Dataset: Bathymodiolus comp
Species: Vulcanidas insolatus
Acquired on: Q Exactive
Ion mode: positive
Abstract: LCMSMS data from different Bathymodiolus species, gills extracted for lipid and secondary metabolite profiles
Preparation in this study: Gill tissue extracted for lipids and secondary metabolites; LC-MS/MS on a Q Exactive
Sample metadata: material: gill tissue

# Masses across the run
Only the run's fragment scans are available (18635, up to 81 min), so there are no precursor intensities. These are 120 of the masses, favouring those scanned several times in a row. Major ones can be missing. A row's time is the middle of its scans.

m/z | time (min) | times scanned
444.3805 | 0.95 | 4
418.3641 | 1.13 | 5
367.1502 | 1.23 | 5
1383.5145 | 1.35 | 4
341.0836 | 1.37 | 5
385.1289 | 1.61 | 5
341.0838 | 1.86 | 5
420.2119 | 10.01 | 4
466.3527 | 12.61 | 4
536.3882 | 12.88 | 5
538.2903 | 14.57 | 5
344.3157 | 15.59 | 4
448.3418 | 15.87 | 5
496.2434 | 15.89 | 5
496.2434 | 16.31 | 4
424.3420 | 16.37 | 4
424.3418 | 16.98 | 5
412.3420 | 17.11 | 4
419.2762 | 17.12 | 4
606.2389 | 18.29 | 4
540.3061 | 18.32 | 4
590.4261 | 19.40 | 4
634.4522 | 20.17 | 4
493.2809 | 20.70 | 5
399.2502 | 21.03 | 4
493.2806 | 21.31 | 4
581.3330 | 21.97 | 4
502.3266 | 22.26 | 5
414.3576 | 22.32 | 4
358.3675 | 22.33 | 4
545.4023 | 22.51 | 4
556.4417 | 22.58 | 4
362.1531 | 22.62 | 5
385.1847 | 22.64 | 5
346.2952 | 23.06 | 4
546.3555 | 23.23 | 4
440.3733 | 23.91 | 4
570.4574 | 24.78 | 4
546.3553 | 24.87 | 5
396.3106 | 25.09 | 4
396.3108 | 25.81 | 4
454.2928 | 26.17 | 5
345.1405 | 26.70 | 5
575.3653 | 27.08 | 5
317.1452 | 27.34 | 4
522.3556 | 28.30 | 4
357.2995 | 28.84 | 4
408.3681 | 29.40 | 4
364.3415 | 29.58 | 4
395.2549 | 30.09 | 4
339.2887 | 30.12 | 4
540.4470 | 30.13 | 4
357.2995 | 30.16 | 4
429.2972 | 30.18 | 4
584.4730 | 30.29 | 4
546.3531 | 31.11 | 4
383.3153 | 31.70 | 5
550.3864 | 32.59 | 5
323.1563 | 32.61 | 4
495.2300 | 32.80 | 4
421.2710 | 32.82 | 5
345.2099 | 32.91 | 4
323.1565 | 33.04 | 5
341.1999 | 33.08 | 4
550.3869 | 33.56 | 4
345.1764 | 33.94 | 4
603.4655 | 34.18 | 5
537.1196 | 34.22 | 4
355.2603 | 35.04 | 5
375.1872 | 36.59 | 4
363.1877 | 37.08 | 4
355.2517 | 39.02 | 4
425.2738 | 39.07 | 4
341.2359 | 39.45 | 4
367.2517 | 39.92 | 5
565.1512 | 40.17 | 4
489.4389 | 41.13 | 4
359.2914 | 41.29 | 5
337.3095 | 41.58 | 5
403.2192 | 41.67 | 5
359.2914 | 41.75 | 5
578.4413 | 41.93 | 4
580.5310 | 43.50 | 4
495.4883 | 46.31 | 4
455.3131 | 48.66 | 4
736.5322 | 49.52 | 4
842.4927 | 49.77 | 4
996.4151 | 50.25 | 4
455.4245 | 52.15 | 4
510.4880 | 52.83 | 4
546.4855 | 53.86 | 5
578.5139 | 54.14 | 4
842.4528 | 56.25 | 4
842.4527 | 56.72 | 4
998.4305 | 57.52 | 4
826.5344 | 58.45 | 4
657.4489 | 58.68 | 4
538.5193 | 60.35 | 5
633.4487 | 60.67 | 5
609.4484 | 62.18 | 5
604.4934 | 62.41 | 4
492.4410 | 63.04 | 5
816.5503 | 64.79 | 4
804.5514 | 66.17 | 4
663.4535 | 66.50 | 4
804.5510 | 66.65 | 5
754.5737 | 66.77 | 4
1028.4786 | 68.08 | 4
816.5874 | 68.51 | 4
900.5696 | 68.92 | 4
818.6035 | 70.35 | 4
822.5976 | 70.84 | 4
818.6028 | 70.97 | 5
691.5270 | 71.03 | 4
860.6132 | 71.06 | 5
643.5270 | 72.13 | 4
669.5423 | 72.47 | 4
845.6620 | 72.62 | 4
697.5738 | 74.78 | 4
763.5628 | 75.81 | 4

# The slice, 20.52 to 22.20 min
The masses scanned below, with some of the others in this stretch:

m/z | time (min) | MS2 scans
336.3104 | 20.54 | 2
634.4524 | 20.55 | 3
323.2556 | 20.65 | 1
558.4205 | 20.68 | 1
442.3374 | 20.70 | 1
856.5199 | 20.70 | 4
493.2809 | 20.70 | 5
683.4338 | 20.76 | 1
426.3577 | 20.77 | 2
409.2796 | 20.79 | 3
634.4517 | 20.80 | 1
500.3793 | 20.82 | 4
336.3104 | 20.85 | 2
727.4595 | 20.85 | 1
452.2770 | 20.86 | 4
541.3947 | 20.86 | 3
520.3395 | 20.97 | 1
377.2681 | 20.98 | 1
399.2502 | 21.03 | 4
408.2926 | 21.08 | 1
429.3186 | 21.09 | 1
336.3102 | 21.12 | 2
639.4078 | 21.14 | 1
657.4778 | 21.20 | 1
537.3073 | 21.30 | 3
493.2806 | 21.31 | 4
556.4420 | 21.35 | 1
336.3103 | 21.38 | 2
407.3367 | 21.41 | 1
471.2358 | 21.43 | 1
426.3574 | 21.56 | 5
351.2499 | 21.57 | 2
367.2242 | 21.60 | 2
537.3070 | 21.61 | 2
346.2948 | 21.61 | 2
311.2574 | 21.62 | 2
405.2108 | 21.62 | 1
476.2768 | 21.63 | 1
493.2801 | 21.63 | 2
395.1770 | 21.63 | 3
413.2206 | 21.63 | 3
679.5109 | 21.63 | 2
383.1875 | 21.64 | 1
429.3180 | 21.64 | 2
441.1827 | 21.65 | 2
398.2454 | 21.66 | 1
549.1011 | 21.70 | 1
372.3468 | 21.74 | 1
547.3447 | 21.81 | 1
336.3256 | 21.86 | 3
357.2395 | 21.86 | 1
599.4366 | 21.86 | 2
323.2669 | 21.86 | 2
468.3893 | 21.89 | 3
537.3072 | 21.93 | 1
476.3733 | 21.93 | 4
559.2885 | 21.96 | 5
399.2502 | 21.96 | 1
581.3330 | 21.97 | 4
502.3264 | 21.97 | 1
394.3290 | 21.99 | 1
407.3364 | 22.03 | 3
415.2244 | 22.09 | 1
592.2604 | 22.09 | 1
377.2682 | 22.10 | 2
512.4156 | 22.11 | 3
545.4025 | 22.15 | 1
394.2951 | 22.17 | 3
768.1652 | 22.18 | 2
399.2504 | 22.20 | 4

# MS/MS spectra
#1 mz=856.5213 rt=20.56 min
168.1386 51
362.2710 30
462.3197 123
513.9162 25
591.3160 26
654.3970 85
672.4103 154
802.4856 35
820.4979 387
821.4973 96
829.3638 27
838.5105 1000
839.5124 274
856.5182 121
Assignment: Likely formula C48H73NO12 ([M+H]+, ion C48H74NO12+). (p = 0.99). Class: Azaspirodecane derivatives.
Peaks: 168.1386 = C10H18NO+; 672.4103 = C35H60O12+•; 838.5105 = C48H72NO11+; 856.5182 = C48H74NO12+ precursor
Chance of each structure for C48H73NO12 [M+H]+: Azaspiracid-2, C=C(CC12CC(C)CC(O1)C1OC3(CC1O2)NCC(C)CC3C)C1OC(O)(C(O)C2CC3OC4(CCC5(CC(C)=CC(C=CCCC(=O)O)O5)O4)C(C)CC3O2)C(C)CC1C (0.28); C=C(CC12CC(C)CC(O1)C1OC3(CC1O2)NCC(C)CC3C)C1OC(O)(C(O)C2CC3OC4(CCC5(C=CCC(C=CCCC(=O)OC)O5)O4)C(C)CC3O2)C(C)CC1C (0.06); C=C(CC12CC(C)CC(O1)C1OC3(CC1O2)NCC(C)CC3C)C1OC(O)(C(O)C2CC3CC(C)C4(CCC5(C=C(C)CC(C=CCCC(=O)O)O5)O4)OC3O2)C(C)CC1C (0.03); none of these (0.63)

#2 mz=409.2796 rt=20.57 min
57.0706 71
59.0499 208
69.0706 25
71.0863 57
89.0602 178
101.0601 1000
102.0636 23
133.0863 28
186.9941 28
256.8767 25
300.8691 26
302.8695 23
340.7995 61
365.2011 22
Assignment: Likely formula C20H40O8 ([M+H]+, ion C20H41O8+). (p = 0.95). Class: Carboxylic acids and derivatives.
Peaks: 57.0706 = C4H9+; 59.0499 = C3H7O+; 71.0863 = C5H11+; 89.0602 = C4H9O2+; 101.0601 = C5H9O2+

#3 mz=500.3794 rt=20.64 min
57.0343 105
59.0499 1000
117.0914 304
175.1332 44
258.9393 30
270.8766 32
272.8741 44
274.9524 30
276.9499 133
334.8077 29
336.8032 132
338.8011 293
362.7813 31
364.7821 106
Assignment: [M+NH4]+ of C24H50O9: PPG (8), CC(O)COC(C)COC(C)COC(C)COC(C)COC(C)COC(C)COC(C)CO, or an isomer much like it. (p = 0.98). Class: Organooxygen compounds.
Peaks: 57.0343 = C3H5O+; 59.0499 = C3H7O+; 117.0914 = C6H13O2+; 175.1332 = C9H19O3+
Chance of each structure for C24H50O9 [M+NH4]+: PPG (8), CC(O)COC(C)COC(C)COC(C)COC(C)COC(C)COC(C)COC(C)CO (0.40); CC(O)COC(C)COC(C)COC(C)COCC(C)OCC(C)OCC(C)OCC(C)O (0.10); none of these (0.50)

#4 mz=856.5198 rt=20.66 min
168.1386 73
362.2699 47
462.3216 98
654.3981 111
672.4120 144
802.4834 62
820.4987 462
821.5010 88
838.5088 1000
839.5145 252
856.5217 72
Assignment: Likely formula C48H73NO12 ([M+H]+, ion C48H74NO12+).

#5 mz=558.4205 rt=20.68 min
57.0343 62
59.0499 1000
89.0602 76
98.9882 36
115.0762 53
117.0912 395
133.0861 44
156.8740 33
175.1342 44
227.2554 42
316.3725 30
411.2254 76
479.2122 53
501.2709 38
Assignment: [M+NH4]+ of C27H56O10: PPG (9), CC(O)COC(C)COC(C)COC(C)COC(C)COC(C)COC(C)COC(C)COC(C)CO, or an isomer much like it. (p = 0.92). Class: Organooxygen compounds.
Peaks: 57.0343 = C3H5O+; 59.0499 = C3H7O+; 89.0602 = C4H9O2+; 115.0762 = C6H11O2+; 117.0912 = C6H13O2+; 133.0861 = C6H13O3+; 175.1342 = C9H19O3+
Chance of each structure for C27H56O10 [M+NH4]+: PPG (9), CC(O)COC(C)COC(C)COC(C)COC(C)COC(C)COC(C)COC(C)COC(C)CO (0.48); none of these (0.52)

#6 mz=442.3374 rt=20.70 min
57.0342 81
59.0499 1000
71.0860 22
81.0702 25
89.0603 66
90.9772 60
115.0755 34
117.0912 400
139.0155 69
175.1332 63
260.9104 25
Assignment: [M+NH4]+ of C21H44O8: PPG (7), CC(O)COC(C)COC(C)COC(C)COC(C)COC(C)COC(C)CO, or an isomer much like it. (p = 0.93). Class: Organooxygen compounds.
Peaks: 57.0342 = C3H5O+; 59.0499 = C3H7O+; 89.0603 = C4H9O2+; 117.0912 = C6H13O2+; 175.1332 = C9H19O3+
Chance of each structure for C21H44O8 [M+NH4]+: PPG (7), CC(O)COC(C)COC(C)COC(C)COC(C)COC(C)COC(C)CO (0.34); CC(O)COCC(C)OCC(C)OCC(C)OCC(C)OCC(C)OCC(C)O (0.06); none of these (0.60)

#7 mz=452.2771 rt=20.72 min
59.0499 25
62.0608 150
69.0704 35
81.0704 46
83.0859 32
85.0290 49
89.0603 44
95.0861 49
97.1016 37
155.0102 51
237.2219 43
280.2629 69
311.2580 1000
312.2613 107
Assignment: [M+H]+ of LPE 16:1, C21H42NO7P (rule-based lipid annotation).
Peaks: 62.0608 = C2H8NO+; 81.0704 = C6H9+; 85.0290 = C4H5O2+; 89.0603 = C4H9O2+; 95.0861 = C7H11+; 155.0102 = C3H8O5P+; 237.2219 = C16H29O+

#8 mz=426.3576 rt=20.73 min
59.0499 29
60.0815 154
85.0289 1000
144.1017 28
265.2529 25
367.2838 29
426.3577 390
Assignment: Composition C25H48NO4+; not identified further. (p = 1.00). Class: Fatty Acyls.
Peaks: 60.0815 = C3H10N+; 85.0289 = C4H5O2+; 426.3577 = C25H48NO4+ precursor

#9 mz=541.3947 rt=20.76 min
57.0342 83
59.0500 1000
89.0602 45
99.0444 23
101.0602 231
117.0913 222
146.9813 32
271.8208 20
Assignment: [M+H]+ of C27H56O10: PPG (9), CC(O)COC(C)COC(C)COC(C)COC(C)COC(C)COC(C)COC(C)COC(C)CO, or an isomer much like it. (p = 0.92). Class: Organooxygen compounds.
Peaks: 57.0342 = C3H5O+; 59.0500 = C3H7O+; 89.0602 = C4H9O2+; 101.0602 = C5H9O2+; 117.0913 = C6H13O2+
Chance of each structure for C27H56O10 [M+H]+: PPG (9), CC(O)COC(C)COC(C)COC(C)COC(C)COC(C)COC(C)COC(C)COC(C)CO (0.47); none of these (0.53)

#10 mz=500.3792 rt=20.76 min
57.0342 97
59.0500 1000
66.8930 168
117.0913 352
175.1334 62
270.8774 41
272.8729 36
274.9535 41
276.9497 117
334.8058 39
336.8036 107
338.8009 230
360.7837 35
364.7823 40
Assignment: [M+NH4]+ of C24H50O9: PPG (8), CC(O)COC(C)COC(C)COC(C)COC(C)COC(C)COC(C)COC(C)CO, or an isomer much like it. (p = 0.96). Class: Organooxygen compounds.
Peaks: 57.0342 = C3H5O+; 59.0500 = C3H7O+; 117.0913 = C6H13O2+; 175.1334 = C9H19O3+
Chance of each structure for C24H50O9 [M+NH4]+: PPG (8), CC(O)COC(C)COC(C)COC(C)COC(C)COC(C)COC(C)COC(C)CO (0.40); CC(O)COC(C)COC(C)COC(C)COCC(C)OCC(C)OCC(C)OCC(C)O (0.10); none of these (0.50)

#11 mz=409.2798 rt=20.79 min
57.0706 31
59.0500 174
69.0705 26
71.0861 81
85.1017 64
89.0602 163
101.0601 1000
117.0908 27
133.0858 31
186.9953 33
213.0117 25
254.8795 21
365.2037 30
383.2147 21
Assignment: Likely formula C20H40O8 ([M+H]+, ion C20H41O8+). (p = 0.94). Class: Carboxylic acids and derivatives.
Peaks: 59.0500 = C3H7O+; 71.0861 = C5H11+; 85.1017 = C6H13+; 89.0602 = C4H9O2+; 101.0601 = C5H9O2+

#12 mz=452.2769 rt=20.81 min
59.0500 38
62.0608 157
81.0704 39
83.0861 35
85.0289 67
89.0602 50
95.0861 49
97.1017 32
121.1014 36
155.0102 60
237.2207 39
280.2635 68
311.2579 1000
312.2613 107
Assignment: Lipid: LPE 16:1 (C21H42NO7P, [M+H]+). The chain is known only by its carbons and double bonds.
Peaks: 62.0608 = C2H8NO+; 85.0289 = C4H5O2+; 89.0602 = C4H9O2+; 95.0861 = C7H11+; 155.0102 = C3H8O5P+; 280.2635 = C18H34NO+

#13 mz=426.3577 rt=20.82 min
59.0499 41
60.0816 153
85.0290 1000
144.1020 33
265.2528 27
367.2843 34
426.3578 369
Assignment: Composition C25H48NO4+; not identified further. (p = 1.00).
Peaks: 59.0499 = C3H7O+; 60.0816 = C3H10N+; 85.0290 = C4H5O2+; 426.3578 = C25H48NO4+ precursor

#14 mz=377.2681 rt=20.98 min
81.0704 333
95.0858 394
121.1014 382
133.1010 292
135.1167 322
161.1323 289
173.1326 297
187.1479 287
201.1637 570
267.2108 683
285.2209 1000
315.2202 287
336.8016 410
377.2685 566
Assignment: Composition C23H37O4+; not identified further. (p = 1.00).
Peaks: 81.0704 = C6H9+; 95.0858 = C7H11+; 121.1014 = C9H13+; 133.1010 = C10H13+; 135.1167 = C10H15+; 161.1323 = C12H17+; 173.1326 = C13H17+; 187.1479 = C14H19+; 201.1637 = C15H21+; 267.2108 = C20H27+; 377.2685 = C23H37O4+ precursor

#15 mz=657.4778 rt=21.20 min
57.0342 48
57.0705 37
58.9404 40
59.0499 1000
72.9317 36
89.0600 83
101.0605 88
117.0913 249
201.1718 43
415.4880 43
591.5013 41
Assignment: [M+H]+ of C33H68O12; best candidate, uncertain: PPG (11), CC(O)COC(C)COC(C)COC(C)COC(C)COC(C)COC(C)COC(C)COC(C)COC(C)COC(C)CO. (p = 0.67). Class: Organooxygen compounds.
Peaks: 57.0342 = C3H5O+; 59.0499 = C3H7O+; 89.0600 = C4H9O2+; 101.0605 = C5H9O2+; 117.0913 = C6H13O2+
Chance of each structure for C33H68O12 [M+H]+: PPG (11), CC(O)COC(C)COC(C)COC(C)COC(C)COC(C)COC(C)COC(C)COC(C)COC(C)COC(C)CO (0.67); none of these (0.33)

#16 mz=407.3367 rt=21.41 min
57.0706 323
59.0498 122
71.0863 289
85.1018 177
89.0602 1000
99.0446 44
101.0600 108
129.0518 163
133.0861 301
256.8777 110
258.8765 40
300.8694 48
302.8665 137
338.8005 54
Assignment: Likely formula C22H46O6 ([M+H]+, ion C22H47O6+). (p = 0.97). Class: Organooxygen compounds.
Peaks: 57.0706 = C4H9+; 59.0498 = C3H7O+; 71.0863 = C5H11+; 85.1018 = C6H13+; 99.0446 = C5H7O2+; 101.0600 = C5H9O2+

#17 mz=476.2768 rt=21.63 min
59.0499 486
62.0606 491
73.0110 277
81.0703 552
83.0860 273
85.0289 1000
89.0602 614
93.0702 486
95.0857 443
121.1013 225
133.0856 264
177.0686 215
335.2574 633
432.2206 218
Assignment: Composition C23H43NO7P+; not identified further. (p = 0.99). Class: Glycerophospholipids.
Peaks: 59.0499 = C3H7O+; 62.0606 = C2H8NO+; 81.0703 = C6H9+; 83.0860 = C6H11+; 85.0289 = C4H5O2+; 89.0602 = C4H9O2+; 93.0702 = C7H9+; 95.0857 = C7H11+; 121.1013 = C9H13+; 133.0856 = C6H13O3+; 177.0686 = C7H14O3P+

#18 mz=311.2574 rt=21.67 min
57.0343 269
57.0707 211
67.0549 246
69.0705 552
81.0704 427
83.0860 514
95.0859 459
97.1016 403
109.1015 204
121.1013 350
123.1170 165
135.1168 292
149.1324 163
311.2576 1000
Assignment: Composition C19H35O3+; not identified further. (p = 1.00). Class: Glycerolipids. May be an in-source fragment.
Peaks: 57.0343 = C3H5O+; 57.0707 = C4H9+; 67.0549 = C5H7+; 69.0705 = C5H9+; 81.0704 = C6H9+; 83.0860 = C6H11+; 95.0859 = C7H11+; 97.1016 = C7H13+; 109.1015 = C8H13+; 121.1013 = C9H13+; 123.1170 = C9H15+; 135.1168 = C10H15+; 149.1324 = C11H17+; 311.2576 = C19H35O3+ precursor

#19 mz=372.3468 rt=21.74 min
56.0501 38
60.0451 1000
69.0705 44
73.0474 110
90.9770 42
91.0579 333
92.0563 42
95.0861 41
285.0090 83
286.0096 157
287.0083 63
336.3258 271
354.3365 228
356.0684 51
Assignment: Likely formula C22H45NO3 ([M+H]+, ion C22H46NO3+).

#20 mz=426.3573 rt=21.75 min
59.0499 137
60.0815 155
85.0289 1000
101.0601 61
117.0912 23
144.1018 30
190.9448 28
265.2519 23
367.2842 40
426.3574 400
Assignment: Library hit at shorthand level: CAR 18:1 | C25H47NO4 | [M+H]+. Compound class: acylcarnitine.
Peaks: 60.0815 = C3H10N+; 85.0289 = C4H5O2+; 144.1018 = C7H14NO2+; 426.3574 = C25H48NO4+ precursor

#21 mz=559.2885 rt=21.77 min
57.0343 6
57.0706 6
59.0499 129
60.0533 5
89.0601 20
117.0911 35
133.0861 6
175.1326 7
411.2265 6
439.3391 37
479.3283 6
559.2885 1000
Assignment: Fragments with one fitting formula: 117.0911 C6H13O2+, 89.0601 C4H9O2+, 59.0499 C3H7O+.

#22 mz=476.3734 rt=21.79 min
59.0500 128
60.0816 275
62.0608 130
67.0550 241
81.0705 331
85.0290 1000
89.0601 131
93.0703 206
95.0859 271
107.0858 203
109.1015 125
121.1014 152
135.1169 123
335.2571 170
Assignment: Composition C29H50NO4+; not identified further. (p = 1.00). Class: Fatty Acyls.
Peaks: 59.0500 = C3H7O+; 60.0816 = C3H10N+; 62.0608 = C2H8NO+; 67.0550 = C5H7+; 81.0705 = C6H9+; 85.0290 = C4H5O2+; 93.0703 = C7H9+; 95.0859 = C7H11+; 107.0858 = C8H11+; 109.1015 = C8H13+; 121.1014 = C9H13+; 135.1169 = C10H15+

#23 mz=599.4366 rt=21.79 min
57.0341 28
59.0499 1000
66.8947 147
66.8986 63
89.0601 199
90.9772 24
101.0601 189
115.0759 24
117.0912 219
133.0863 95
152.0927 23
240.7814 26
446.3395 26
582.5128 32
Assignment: Tentatively CC(O)COC(C)COC(C)COC(C)COC(C)COCC(C)OCC(C)OCC(C)OCC(C)OCC(C)O or a related isomer (C30H62O11, [M+H]+). (p = 0.52). Class: Organooxygen compounds.
Peaks: 59.0499 = C3H7O+; 89.0601 = C4H9O2+; 101.0601 = C5H9O2+; 117.0912 = C6H13O2+; 133.0863 = C6H13O3+

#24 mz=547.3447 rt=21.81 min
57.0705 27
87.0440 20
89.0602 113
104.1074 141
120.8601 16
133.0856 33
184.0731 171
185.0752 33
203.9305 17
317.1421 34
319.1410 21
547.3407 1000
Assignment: Fragments with one fitting formula: 104.1074 C5H14NO+, 89.0602 C4H9O2+, 87.0440 C4H7O2+, 57.0705 C4H9+.

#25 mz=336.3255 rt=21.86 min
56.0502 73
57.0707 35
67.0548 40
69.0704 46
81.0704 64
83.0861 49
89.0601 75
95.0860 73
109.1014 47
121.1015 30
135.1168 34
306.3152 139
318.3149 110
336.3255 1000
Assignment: Best ion formula, uncertain: C22H42NO+. (p = 0.81).
Peaks: 56.0502 = C3H6N+; 57.0707 = C4H9+; 67.0548 = C5H7+; 69.0704 = C5H9+; 81.0704 = C6H9+; 83.0861 = C6H11+; 95.0860 = C7H11+; 109.1014 = C8H13+; 121.1015 = C9H13+; 135.1168 = C10H15+; 336.3255 = C22H42NO+ precursor

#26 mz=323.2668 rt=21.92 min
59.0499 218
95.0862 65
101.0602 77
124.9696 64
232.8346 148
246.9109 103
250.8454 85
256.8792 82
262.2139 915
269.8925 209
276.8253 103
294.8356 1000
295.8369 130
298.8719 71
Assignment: Fragments with one fitting formula: 101.0602 C5H9O2+, 95.0862 C7H11+.

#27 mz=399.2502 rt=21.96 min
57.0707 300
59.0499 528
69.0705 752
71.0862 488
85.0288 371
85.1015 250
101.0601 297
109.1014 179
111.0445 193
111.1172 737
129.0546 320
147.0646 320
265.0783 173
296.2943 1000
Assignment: Fragments with one fitting formula: 129.0546 C6H9O3+, 111.1172 C8H15+, 111.0445 C6H7O2+, 109.1014 C8H13+, 101.0601 C5H9O2+, 85.1015 C6H13+, 85.0288 C4H5O2+, 71.0862 C5H11+, 69.0705 C5H9+, 59.0499 C3H7O+.

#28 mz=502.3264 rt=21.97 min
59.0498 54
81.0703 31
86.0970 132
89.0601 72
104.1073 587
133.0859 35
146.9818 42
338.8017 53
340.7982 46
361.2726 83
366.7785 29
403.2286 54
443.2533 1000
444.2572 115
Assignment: Likely formula C24H50NO6P ([M+Na]+, ion C24H50NNaO6P+). (p = 0.95). Class: Glycerophospholipids.
Peaks: 59.0498 = C3H7O+; 86.0970 = C5H12N+; 104.1073 = C5H14NO+; 146.9818 = C2H5NaO4P+; 443.2533 = C21H41NaO6P+

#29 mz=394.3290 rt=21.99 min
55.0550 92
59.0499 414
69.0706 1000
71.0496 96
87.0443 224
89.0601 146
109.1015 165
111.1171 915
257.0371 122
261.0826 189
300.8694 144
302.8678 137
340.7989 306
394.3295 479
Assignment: Likely formula C22H45NO3 ([M+Na]+, ion C22H45NNaO3+). Another ion of the same compound would help confirm this. (p = 0.91).
Peaks: 55.0550 = C4H7+; 59.0499 = C3H7O+; 69.0706 = C5H9+; 71.0496 = C4H7O+; 87.0443 = C4H7O2+; 109.1015 = C8H13+; 111.1171 = C8H15+; 394.3295 = C22H45NNaO3+ precursor

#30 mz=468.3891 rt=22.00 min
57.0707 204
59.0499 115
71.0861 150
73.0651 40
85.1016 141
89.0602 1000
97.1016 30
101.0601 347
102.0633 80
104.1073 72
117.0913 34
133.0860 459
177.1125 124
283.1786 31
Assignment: Tentatively Hexaethylene glycol monododecyl ether, CCCCCCCCCCCCOCCOCCOCCOCCOCCOCCO or a related isomer (C24H50O7, [M+NH4]+). (p = 0.53). Class: Organooxygen compounds.
Peaks: 57.0707 = C4H9+; 59.0499 = C3H7O+; 71.0861 = C5H11+; 73.0651 = C4H9O+; 85.1016 = C6H13+; 101.0601 = C5H9O2+

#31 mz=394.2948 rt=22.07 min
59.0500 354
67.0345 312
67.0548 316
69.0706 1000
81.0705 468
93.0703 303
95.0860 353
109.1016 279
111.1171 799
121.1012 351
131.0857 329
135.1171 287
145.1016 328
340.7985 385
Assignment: Likely formula C23H36O4 ([M+NH4]+, ion C23H40NO4+). (p = 0.97).
Peaks: 59.0500 = C3H7O+; 67.0548 = C5H7+; 69.0706 = C5H9+; 81.0705 = C6H9+; 93.0703 = C7H9+; 95.0860 = C7H11+; 109.1016 = C8H13+; 111.1171 = C8H15+; 121.1012 = C9H13+; 131.0857 = C10H11+; 135.1171 = C10H15+; 145.1016 = C11H13+

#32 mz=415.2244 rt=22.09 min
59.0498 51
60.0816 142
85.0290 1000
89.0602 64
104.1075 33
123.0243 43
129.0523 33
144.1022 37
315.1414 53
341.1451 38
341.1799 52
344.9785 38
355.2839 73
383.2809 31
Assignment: Comes out with scan 31, and together they fit one molecule, C23H36O4, as [M+NH4]+ there and [M+K]+ here. That would make the ion C23H36KO4+.
Peaks: 59.0498 = C3H7O+; 85.0290 = C4H5O2+

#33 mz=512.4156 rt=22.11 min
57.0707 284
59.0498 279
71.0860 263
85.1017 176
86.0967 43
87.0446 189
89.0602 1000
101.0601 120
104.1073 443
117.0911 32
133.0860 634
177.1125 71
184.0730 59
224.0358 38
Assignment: Composition C26H58NO8+; not identified further. (p = 1.00). Class: Organooxygen compounds.
Peaks: 57.0707 = C4H9+; 59.0498 = C3H7O+; 71.0860 = C5H11+; 85.1017 = C6H13+; 87.0446 = C4H7O2+; 89.0602 = C4H9O2+; 101.0601 = C5H9O2+; 133.0860 = C6H13O3+; 177.1125 = C8H17O4+

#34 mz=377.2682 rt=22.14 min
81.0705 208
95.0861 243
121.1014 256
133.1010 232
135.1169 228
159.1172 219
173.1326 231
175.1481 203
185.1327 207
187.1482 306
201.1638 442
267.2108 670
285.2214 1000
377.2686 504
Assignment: Appears at about the same time as scan 31, and together they fit one molecule, C23H36O4, as [M+NH4]+ there and [M+H]+ here. Probably MG 20:5, C23H36O4, as [M+H]+. (p = 0.81).
Peaks: 81.0705 = C6H9+; 95.0861 = C7H11+; 121.1014 = C9H13+; 133.1010 = C10H13+; 135.1169 = C10H15+; 159.1172 = C12H15+; 173.1326 = C13H17+; 175.1481 = C13H19+; 185.1327 = C14H17+; 187.1482 = C14H19+; 201.1638 = C15H21+; 267.2108 = C20H27+; 285.2214 = C20H29O+; 377.2686 = C23H37O4+ precursor

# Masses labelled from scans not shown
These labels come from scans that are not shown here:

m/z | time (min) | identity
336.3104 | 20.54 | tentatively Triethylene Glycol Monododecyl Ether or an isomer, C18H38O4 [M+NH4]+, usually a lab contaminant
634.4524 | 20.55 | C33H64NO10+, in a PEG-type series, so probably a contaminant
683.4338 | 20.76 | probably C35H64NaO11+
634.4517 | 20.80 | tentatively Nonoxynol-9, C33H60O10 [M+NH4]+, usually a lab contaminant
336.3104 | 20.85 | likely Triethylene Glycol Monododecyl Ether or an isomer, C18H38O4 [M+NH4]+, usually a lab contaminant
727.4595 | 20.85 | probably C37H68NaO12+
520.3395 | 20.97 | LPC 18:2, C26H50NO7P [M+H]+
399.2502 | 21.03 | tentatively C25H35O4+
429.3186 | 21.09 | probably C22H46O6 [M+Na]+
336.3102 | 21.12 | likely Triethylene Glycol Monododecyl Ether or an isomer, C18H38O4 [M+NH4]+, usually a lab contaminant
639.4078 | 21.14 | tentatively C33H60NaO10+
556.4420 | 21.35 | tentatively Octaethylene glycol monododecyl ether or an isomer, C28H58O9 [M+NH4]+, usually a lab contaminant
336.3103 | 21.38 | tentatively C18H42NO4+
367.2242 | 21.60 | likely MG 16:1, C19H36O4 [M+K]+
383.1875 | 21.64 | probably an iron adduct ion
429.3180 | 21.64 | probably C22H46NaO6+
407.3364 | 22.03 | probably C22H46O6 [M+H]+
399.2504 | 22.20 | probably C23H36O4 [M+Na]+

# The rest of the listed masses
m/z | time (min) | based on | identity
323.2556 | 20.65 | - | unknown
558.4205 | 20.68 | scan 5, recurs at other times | PPG (9) or an isomer, C27H56O10 [M+NH4]+, usually a lab contaminant (perhaps background, or a peak's tail)
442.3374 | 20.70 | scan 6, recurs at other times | PPG (7) or an isomer, C21H44O8 [M+NH4]+, usually a lab contaminant (perhaps background, or a peak's tail)
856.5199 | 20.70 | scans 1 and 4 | probably C48H73NO12 [M+H]+
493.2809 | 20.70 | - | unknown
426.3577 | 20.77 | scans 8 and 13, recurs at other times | C25H48NO4+ (perhaps background, or a peak's tail)
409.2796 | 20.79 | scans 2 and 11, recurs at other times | probably C20H40O8 [M+H]+ (perhaps background, or a peak's tail)
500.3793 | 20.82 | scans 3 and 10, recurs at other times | PPG (8) or an isomer, C24H50O9 [M+NH4]+, usually a lab contaminant (perhaps background, or a peak's tail)
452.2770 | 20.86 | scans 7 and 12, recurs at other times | LPE 16:1, C21H42NO7P [M+H]+ (perhaps background, or a peak's tail)
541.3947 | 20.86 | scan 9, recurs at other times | PPG (9) or an isomer, C27H56O10 [M+H]+, usually a lab contaminant (perhaps background, or a peak's tail)
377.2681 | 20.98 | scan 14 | C23H37O4+
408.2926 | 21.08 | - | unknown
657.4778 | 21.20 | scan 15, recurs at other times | tentatively PPG (11), C33H68O12 [M+H]+, usually a lab contaminant (perhaps background, or a peak's tail)
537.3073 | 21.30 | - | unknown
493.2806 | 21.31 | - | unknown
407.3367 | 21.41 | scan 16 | probably C22H46O6 [M+H]+
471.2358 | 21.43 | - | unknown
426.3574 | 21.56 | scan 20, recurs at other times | putatively CAR 18:1, C25H47NO4 [M+H]+ (perhaps background, or a peak's tail)
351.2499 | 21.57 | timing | probably [M+Na]+ of the molecule that gives 367.2242 (likely MG 16:1)
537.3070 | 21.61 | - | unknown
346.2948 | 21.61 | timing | probably [M+NH4]+ of the molecule that gives 367.2242 (likely MG 16:1)
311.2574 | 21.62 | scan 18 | C19H35O3+
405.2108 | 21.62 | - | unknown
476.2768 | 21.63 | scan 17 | C23H43NO7P+
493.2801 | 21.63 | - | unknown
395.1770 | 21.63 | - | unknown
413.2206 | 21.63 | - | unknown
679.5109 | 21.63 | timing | probably [2M+Na]+ of the molecule that gives 367.2242 (likely MG 16:1)
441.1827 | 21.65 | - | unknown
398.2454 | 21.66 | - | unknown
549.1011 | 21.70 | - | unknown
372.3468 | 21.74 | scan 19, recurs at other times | probably C22H45NO3 [M+H]+ (perhaps background, or a peak's tail)
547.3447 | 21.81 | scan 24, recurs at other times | unknown (perhaps background, or a peak's tail)
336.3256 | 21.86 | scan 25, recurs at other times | tentatively C22H42NO+ (perhaps background, or a peak's tail)
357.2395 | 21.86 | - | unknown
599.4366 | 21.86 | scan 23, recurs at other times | tentatively CC(O)COC(C)COC(C)COC(C)COC(C)COCC(C)OCC(C)OCC(C)OCC(C)OCC(C)O or an isomer, C30H62O11 [M+H]+, usually a lab contaminant (perhaps background, or a peak's tail)
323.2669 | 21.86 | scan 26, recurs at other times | unknown (perhaps background, or a peak's tail)
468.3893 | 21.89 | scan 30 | tentatively Hexaethylene glycol monododecyl ether or an isomer, C24H50O7 [M+NH4]+, usually a lab contaminant
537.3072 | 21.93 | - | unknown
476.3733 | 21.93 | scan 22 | C29H50NO4+
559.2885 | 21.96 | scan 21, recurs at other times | unknown (perhaps background, or a peak's tail)
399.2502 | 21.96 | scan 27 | unknown
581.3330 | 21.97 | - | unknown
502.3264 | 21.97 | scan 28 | probably C24H50NO6P [M+Na]+
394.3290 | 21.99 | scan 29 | probably C22H45NO3 [M+Na]+
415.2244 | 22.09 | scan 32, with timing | probably [M+K]+ of the molecule that gives 377.2682 (likely MG 20:5)
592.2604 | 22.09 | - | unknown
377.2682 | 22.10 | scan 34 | likely MG 20:5, C23H36O4 [M+H]+
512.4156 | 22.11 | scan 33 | C26H58NO8+, in a PEG-type series, so probably a contaminant
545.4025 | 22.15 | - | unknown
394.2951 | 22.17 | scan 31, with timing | probably [M+NH4]+ of the molecule that gives 377.2682 (likely MG 20:5)
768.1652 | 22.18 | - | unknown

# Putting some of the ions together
- At 21.60 min, 4 masses probably come from one molecule, likely MG 16:1 (C19H36O4): 367.2242 [M+K]+, 351.2499 [M+Na]+, 346.2948 [M+NH4]+ and 679.5109 [2M+Na]+.
- At 22.10 min, 3 masses probably come from one molecule, likely MG 20:5 (C23H36O4): 377.2682 [M+H]+, 394.2951 [M+NH4]+ and 415.2244 [M+K]+.